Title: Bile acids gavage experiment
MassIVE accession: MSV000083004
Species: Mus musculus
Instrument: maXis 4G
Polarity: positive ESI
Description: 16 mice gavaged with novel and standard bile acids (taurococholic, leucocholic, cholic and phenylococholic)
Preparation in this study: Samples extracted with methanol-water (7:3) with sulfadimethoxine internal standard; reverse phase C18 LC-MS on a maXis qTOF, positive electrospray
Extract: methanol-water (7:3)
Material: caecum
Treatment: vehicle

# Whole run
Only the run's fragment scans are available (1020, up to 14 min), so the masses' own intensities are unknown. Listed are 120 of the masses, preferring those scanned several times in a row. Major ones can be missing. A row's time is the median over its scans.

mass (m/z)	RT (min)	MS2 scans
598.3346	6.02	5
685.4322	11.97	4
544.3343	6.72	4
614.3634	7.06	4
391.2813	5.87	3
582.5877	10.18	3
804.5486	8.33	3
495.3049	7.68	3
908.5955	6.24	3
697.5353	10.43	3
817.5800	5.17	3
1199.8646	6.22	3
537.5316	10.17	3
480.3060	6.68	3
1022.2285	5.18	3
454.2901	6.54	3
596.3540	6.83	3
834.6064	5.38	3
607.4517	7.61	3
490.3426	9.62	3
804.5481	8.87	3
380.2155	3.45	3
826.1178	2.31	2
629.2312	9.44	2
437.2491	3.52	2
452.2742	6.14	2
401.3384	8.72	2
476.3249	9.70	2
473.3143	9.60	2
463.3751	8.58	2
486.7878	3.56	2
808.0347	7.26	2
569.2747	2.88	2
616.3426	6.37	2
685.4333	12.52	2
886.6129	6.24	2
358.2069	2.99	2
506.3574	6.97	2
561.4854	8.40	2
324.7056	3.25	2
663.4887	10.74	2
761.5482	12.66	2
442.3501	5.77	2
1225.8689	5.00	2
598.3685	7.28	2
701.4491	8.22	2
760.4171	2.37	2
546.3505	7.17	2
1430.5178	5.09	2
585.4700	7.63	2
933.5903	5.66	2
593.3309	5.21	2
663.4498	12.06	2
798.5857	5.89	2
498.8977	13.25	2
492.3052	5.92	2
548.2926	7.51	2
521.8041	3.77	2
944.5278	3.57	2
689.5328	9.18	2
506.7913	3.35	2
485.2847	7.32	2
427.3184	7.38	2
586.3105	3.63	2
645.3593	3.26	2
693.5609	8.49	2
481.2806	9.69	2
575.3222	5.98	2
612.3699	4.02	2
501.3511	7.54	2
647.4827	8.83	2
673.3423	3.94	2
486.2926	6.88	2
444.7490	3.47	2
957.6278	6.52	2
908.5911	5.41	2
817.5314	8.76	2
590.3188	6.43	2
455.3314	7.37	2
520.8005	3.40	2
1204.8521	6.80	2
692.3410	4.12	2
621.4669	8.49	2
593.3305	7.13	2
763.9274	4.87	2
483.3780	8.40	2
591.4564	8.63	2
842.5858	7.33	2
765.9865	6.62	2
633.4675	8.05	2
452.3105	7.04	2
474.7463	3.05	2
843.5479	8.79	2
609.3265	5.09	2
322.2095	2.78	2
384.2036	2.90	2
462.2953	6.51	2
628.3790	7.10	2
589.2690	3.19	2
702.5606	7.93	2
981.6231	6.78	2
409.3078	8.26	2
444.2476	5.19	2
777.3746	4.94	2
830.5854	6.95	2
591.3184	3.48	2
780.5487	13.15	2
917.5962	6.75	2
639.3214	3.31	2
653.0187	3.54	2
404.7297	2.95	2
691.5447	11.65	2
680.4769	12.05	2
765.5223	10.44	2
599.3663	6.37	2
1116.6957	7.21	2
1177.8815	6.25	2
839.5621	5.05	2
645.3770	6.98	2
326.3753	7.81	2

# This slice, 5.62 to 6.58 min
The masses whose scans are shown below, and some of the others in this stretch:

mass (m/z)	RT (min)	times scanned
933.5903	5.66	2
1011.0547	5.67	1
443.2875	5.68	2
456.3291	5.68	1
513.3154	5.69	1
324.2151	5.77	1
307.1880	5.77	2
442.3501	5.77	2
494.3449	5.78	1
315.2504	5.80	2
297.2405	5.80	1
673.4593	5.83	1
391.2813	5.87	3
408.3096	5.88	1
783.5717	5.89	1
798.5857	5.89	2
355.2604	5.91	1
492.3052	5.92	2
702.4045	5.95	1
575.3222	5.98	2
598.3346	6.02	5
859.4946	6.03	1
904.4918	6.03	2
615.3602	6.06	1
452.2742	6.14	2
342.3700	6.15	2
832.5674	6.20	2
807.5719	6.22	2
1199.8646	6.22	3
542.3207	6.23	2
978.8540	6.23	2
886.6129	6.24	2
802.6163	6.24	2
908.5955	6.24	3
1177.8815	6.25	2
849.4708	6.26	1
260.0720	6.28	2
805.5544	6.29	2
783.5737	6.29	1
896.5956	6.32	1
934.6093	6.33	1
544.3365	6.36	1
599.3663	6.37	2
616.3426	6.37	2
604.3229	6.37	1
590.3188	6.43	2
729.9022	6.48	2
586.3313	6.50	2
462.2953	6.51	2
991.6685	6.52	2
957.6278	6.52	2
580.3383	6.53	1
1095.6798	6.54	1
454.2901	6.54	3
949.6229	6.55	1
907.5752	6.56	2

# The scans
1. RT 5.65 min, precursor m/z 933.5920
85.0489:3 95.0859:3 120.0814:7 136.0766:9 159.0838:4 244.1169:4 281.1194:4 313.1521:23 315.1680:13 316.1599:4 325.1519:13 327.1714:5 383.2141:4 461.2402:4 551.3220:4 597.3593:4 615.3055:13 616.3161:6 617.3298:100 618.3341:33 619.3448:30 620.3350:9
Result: By mass alone: 136.0766 C8H10NO+, 120.0814 C8H10N+.

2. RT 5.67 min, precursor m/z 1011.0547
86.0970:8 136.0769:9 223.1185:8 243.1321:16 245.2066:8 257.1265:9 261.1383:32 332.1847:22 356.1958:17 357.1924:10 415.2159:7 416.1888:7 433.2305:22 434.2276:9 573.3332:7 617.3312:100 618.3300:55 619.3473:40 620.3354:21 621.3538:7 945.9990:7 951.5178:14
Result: By mass alone: 136.0769 C8H10NO+, 86.0970 C5H12N+.

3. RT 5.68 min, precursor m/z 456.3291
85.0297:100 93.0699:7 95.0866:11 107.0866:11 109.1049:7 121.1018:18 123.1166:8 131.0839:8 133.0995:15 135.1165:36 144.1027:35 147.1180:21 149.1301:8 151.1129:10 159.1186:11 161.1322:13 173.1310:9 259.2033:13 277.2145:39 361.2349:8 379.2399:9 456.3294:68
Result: acylcarnitine; CAR 18:2;O2; C25H45NO6; [M+H]+.
Assigned peaks:
456.3294 precursor
161.1322 C12H17+
151.1129 C10H15O+
147.1180 C11H15+
144.1027 C7H14NO2+
135.1165 C10H15+
123.1166 C9H15+
121.1018 C9H13+
107.0866 C8H11+
95.0866 C7H11+
93.0699 C7H9+

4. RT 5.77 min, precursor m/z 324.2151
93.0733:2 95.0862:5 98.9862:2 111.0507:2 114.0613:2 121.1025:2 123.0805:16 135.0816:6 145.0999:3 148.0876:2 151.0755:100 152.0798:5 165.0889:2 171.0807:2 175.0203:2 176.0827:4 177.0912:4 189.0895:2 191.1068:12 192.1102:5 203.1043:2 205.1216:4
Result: Composition C18H30NO4+; not identified further. (p = 1.00).
Assigned peaks:
191.1068 C12H15O2+
177.0912 C11H13O2+
151.0755 C9H11O2+
135.0816 C9H11O+
123.0805 C8H11O+
95.0862 C7H11+

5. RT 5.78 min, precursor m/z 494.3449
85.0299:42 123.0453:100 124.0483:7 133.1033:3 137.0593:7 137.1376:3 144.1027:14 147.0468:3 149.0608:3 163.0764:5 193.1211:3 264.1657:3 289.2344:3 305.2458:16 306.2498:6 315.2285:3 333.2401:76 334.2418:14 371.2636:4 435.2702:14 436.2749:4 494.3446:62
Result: CAR 21:4;O2, C28H47NO6, [M+H]+; acylcarnitine by its class-specific fragments.
Assigned peaks:
494.3446 precursor
163.0764 C10H11O2+
144.1027 C7H14NO2+
137.0593 C8H9O2+
123.0453 C7H7O2+

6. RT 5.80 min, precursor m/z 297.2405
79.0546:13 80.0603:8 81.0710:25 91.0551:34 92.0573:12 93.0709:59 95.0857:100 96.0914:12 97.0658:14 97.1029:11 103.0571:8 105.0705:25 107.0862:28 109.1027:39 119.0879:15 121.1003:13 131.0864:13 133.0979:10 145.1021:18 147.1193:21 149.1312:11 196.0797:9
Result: Composition C18H33O3+; not identified further. (p = 1.00).
Assigned peaks:
145.1021 C11H13+
131.0864 C10H11+
107.0862 C8H11+
105.0705 C8H9+
97.0658 C6H9O+
95.0857 C7H11+
93.0709 C7H9+
91.0551 C7H7+
81.0710 C6H9+
79.0546 C6H7+

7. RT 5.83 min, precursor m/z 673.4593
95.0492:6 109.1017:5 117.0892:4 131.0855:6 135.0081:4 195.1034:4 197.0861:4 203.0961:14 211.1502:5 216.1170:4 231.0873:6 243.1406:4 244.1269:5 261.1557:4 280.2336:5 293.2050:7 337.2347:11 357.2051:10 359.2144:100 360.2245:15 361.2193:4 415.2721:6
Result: By mass alone: 131.0855 C10H11+, 109.1017 C8H13+.

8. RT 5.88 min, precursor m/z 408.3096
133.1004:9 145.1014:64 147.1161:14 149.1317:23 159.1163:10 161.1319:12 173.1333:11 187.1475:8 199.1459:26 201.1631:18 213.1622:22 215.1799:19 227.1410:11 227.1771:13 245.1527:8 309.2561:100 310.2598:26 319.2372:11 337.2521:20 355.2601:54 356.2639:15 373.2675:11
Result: Composition C24H42NO4+; not identified further. A better scan would help confirm this.

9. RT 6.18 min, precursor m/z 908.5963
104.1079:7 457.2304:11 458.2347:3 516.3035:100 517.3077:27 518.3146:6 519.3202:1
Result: Ion formula probably C50H87NO11P+. A better scan would help confirm this. (p = 0.68).
Assigned peaks:
518.3146 C29H44NO7+
516.3035 C30H45O5P+•
104.1079 C5H14NO+

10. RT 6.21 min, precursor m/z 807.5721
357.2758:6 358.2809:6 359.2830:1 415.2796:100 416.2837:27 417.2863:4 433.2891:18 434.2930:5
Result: Composition C48H80NaO8+; not identified further. A better scan would help confirm this.

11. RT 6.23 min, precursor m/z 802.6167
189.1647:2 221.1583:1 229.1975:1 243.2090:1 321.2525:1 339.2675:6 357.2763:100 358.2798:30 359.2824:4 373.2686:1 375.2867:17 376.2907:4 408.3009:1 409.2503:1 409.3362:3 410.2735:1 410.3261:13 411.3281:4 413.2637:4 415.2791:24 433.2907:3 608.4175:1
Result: Ion formula probably C48H84NO8+. This ion alone may not settle the call.

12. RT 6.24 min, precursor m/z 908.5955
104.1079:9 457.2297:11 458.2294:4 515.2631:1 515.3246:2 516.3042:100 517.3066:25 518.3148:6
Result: Ion formula probably C50H87NO11P+. A better scan would help confirm this.

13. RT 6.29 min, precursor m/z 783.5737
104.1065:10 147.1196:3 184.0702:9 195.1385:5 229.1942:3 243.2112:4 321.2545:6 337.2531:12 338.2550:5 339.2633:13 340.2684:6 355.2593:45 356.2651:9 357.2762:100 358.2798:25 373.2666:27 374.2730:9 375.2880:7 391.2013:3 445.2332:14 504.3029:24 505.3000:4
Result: Ion formula probably C48H79O8+. A better scan would help confirm this. Much of the strong signal is not assigned to this ion.

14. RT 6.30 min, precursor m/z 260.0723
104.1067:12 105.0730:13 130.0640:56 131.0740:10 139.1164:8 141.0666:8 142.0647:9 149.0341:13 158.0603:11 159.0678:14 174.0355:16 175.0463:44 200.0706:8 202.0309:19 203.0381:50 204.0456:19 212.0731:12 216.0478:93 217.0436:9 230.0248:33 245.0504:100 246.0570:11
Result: Likely formula C14H13NO2S ([M+H]+, ion C14H14NO2S+). (p = 0.81).
Assigned peaks:
245.0504 C13H11NO2S+•
216.0478 C12H10NOS+ (loss of C2H4O)
200.0706 C12H10NO2+ (loss of C2H4S)
175.0463 C10H9NS+•
159.0678 C10H9NO+•
158.0603 C10H8NO+
142.0647 C10H8N+

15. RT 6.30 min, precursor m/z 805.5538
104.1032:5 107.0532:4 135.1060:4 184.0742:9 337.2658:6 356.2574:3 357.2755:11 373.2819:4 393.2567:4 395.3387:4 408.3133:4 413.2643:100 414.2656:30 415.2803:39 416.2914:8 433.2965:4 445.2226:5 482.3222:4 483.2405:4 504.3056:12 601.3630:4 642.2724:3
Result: Ion formula probably C48H78NaO8+. This ion alone may not settle the call.

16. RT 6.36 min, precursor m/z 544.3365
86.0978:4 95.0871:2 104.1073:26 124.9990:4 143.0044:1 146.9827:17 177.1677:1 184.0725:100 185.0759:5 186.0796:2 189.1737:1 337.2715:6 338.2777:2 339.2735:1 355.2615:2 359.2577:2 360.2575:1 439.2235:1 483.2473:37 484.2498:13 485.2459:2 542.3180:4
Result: Composition C28H51NO7P+; not identified further. A better scan would help confirm this.

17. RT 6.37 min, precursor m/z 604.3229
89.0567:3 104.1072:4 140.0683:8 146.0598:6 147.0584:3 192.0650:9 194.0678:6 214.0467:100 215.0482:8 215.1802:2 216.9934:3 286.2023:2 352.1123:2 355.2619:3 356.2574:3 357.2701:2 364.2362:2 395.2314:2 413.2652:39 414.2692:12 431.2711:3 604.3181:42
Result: Likely formula C34H47NO7 ([M+Na]+, ion C34H47NNaO7+). A better scan would help confirm this. (p = 0.74).
Ranked candidates for C34H47NO7 [M+Na]+:
CC(CCC(=O)O)C1CCC2C3C(O)CC4CC(OC(=O)CC5C(=O)Nc6ccccc65)CCC4(C)C3CC(O)C12C (in silico) 0.12
none of these 0.88
Assigned peaks:
413.2652 C24H38NaO4+
214.0467 C9H10O6+•
192.0650 C10H10NO3+
146.0598 C9H8NO+
140.0683 C5H11NNaO2+
104.1072 C5H14NO+

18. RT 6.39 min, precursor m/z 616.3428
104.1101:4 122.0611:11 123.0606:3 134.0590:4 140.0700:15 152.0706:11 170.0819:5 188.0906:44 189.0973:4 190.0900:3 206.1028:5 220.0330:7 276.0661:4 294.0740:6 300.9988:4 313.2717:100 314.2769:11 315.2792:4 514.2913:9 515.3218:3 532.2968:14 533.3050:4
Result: Ion formula probably C27H55NO12P+. A better scan would help confirm this.

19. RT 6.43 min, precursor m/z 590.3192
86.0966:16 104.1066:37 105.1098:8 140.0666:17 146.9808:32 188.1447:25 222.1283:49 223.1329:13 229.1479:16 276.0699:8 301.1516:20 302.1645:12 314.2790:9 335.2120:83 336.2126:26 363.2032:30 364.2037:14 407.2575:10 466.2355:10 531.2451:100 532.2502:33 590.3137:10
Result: Ion formula probably C30H50NNaO7P+. (p = 0.76). Likely class: Glycerophospholipids.
Assigned peaks:
229.1479 C15H19NO+•
222.1283 C16H16N+
188.1447 C13H18N+
104.1066 C5H14NO+
86.0966 C5H12N+

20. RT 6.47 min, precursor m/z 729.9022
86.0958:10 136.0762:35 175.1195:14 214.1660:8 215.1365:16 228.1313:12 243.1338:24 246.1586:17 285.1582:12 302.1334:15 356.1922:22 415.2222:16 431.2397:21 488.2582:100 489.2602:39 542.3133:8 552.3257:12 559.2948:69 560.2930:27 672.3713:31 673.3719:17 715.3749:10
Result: By mass alone: 136.0762 C8H10NO+, 86.0958 C5H12N+. Commonly read as 136.0762 (tyrosine immonium), though other structures fit.

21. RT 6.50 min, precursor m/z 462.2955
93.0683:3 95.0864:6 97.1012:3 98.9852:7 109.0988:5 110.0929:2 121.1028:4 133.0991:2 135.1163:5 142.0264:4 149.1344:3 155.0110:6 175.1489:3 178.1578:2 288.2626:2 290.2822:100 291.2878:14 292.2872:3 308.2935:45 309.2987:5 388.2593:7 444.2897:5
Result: Ion formula probably C23H45NO6P+. A better scan would help confirm this.

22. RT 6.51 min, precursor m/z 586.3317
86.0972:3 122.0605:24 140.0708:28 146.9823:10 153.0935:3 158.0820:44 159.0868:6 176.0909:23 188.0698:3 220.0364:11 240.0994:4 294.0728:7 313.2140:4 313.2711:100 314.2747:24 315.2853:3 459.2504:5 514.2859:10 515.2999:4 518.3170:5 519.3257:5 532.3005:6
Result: Ion formula probably C26H53NO11P+.

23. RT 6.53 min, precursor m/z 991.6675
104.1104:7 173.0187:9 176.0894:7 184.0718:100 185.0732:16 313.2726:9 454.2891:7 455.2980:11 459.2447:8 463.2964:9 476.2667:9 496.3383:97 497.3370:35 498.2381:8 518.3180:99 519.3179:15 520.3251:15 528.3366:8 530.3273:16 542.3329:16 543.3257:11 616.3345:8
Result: Composition C48H101N2O14P2+; not identified further. A better scan would help confirm this.

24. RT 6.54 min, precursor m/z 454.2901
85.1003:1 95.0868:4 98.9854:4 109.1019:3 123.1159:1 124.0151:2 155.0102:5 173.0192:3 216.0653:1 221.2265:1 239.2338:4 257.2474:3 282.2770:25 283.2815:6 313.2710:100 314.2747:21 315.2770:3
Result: Composition C21H45NO7P+; not identified further. A better scan would help confirm this.

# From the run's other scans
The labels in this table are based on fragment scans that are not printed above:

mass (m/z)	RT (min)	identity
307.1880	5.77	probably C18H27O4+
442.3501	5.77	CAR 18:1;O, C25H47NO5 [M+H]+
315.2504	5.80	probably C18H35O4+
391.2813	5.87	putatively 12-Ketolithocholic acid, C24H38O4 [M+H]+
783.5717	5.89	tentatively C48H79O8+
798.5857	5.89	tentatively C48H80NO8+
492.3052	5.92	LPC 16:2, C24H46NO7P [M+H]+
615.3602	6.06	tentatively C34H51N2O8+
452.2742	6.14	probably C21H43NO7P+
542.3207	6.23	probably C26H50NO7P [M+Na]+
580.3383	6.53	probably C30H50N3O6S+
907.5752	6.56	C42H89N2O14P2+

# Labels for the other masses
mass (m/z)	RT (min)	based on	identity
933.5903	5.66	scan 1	unlabelled
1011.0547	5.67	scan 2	unlabelled
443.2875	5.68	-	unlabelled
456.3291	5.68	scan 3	CAR 18:2;O2, C25H45NO6 [M+H]+
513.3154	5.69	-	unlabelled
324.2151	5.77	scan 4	C18H30NO4+
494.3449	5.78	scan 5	CAR 21:4;O2, C28H47NO6 [M+H]+
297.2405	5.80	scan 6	C18H33O3+
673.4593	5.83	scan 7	unlabelled
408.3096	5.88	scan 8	probably C24H42NO4+
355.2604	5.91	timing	probably [M+H-2H2O]+ of the molecule that gives 391.2813 (putatively 12-Ketolithocholic acid)
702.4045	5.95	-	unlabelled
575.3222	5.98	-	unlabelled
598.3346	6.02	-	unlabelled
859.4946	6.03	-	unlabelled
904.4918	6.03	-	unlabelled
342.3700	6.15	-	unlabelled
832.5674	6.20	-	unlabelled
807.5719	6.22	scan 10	probably C48H80NaO8+
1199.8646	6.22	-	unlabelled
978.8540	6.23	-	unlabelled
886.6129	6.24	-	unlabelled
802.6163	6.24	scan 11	tentatively C48H84NO8+
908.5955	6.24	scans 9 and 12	tentatively C50H87NO11P+
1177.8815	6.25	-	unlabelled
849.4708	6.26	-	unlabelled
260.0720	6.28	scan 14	probably C14H13NO2S [M+H]+
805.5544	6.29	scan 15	tentatively C48H78NaO8+
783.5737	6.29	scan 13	tentatively C48H79O8+ (the spectrum may be mixed)
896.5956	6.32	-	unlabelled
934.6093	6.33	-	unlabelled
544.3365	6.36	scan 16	probably C28H51NO7P+
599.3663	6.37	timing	probably [M+NH4]+ of the molecule that gives 604.3229 (C34H47NO7)
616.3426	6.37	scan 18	tentatively C27H55NO12P+
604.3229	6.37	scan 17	probably C34H47NO7 [M+Na]+
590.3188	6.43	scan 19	tentatively C30H50NNaO7P+
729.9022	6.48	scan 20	unlabelled
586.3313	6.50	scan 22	tentatively C26H53NO11P+
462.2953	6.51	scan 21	tentatively C23H45NO6P+
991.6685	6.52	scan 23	probably C48H101N2O14P2+
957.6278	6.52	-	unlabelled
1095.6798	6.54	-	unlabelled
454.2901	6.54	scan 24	probably C21H45NO7P+
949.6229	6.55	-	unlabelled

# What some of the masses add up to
- At 5.87 min, 2 masses probably come from one molecule, putatively 12-Ketolithocholic acid (C24H38O4): 391.2813 [M+H]+ and 355.2604 [M+H-2H2O]+.
- At 6.37 min, 2 masses probably come from one molecule, C34H47NO7: 604.3229 [M+Na]+ and 599.3663 [M+NH4]+.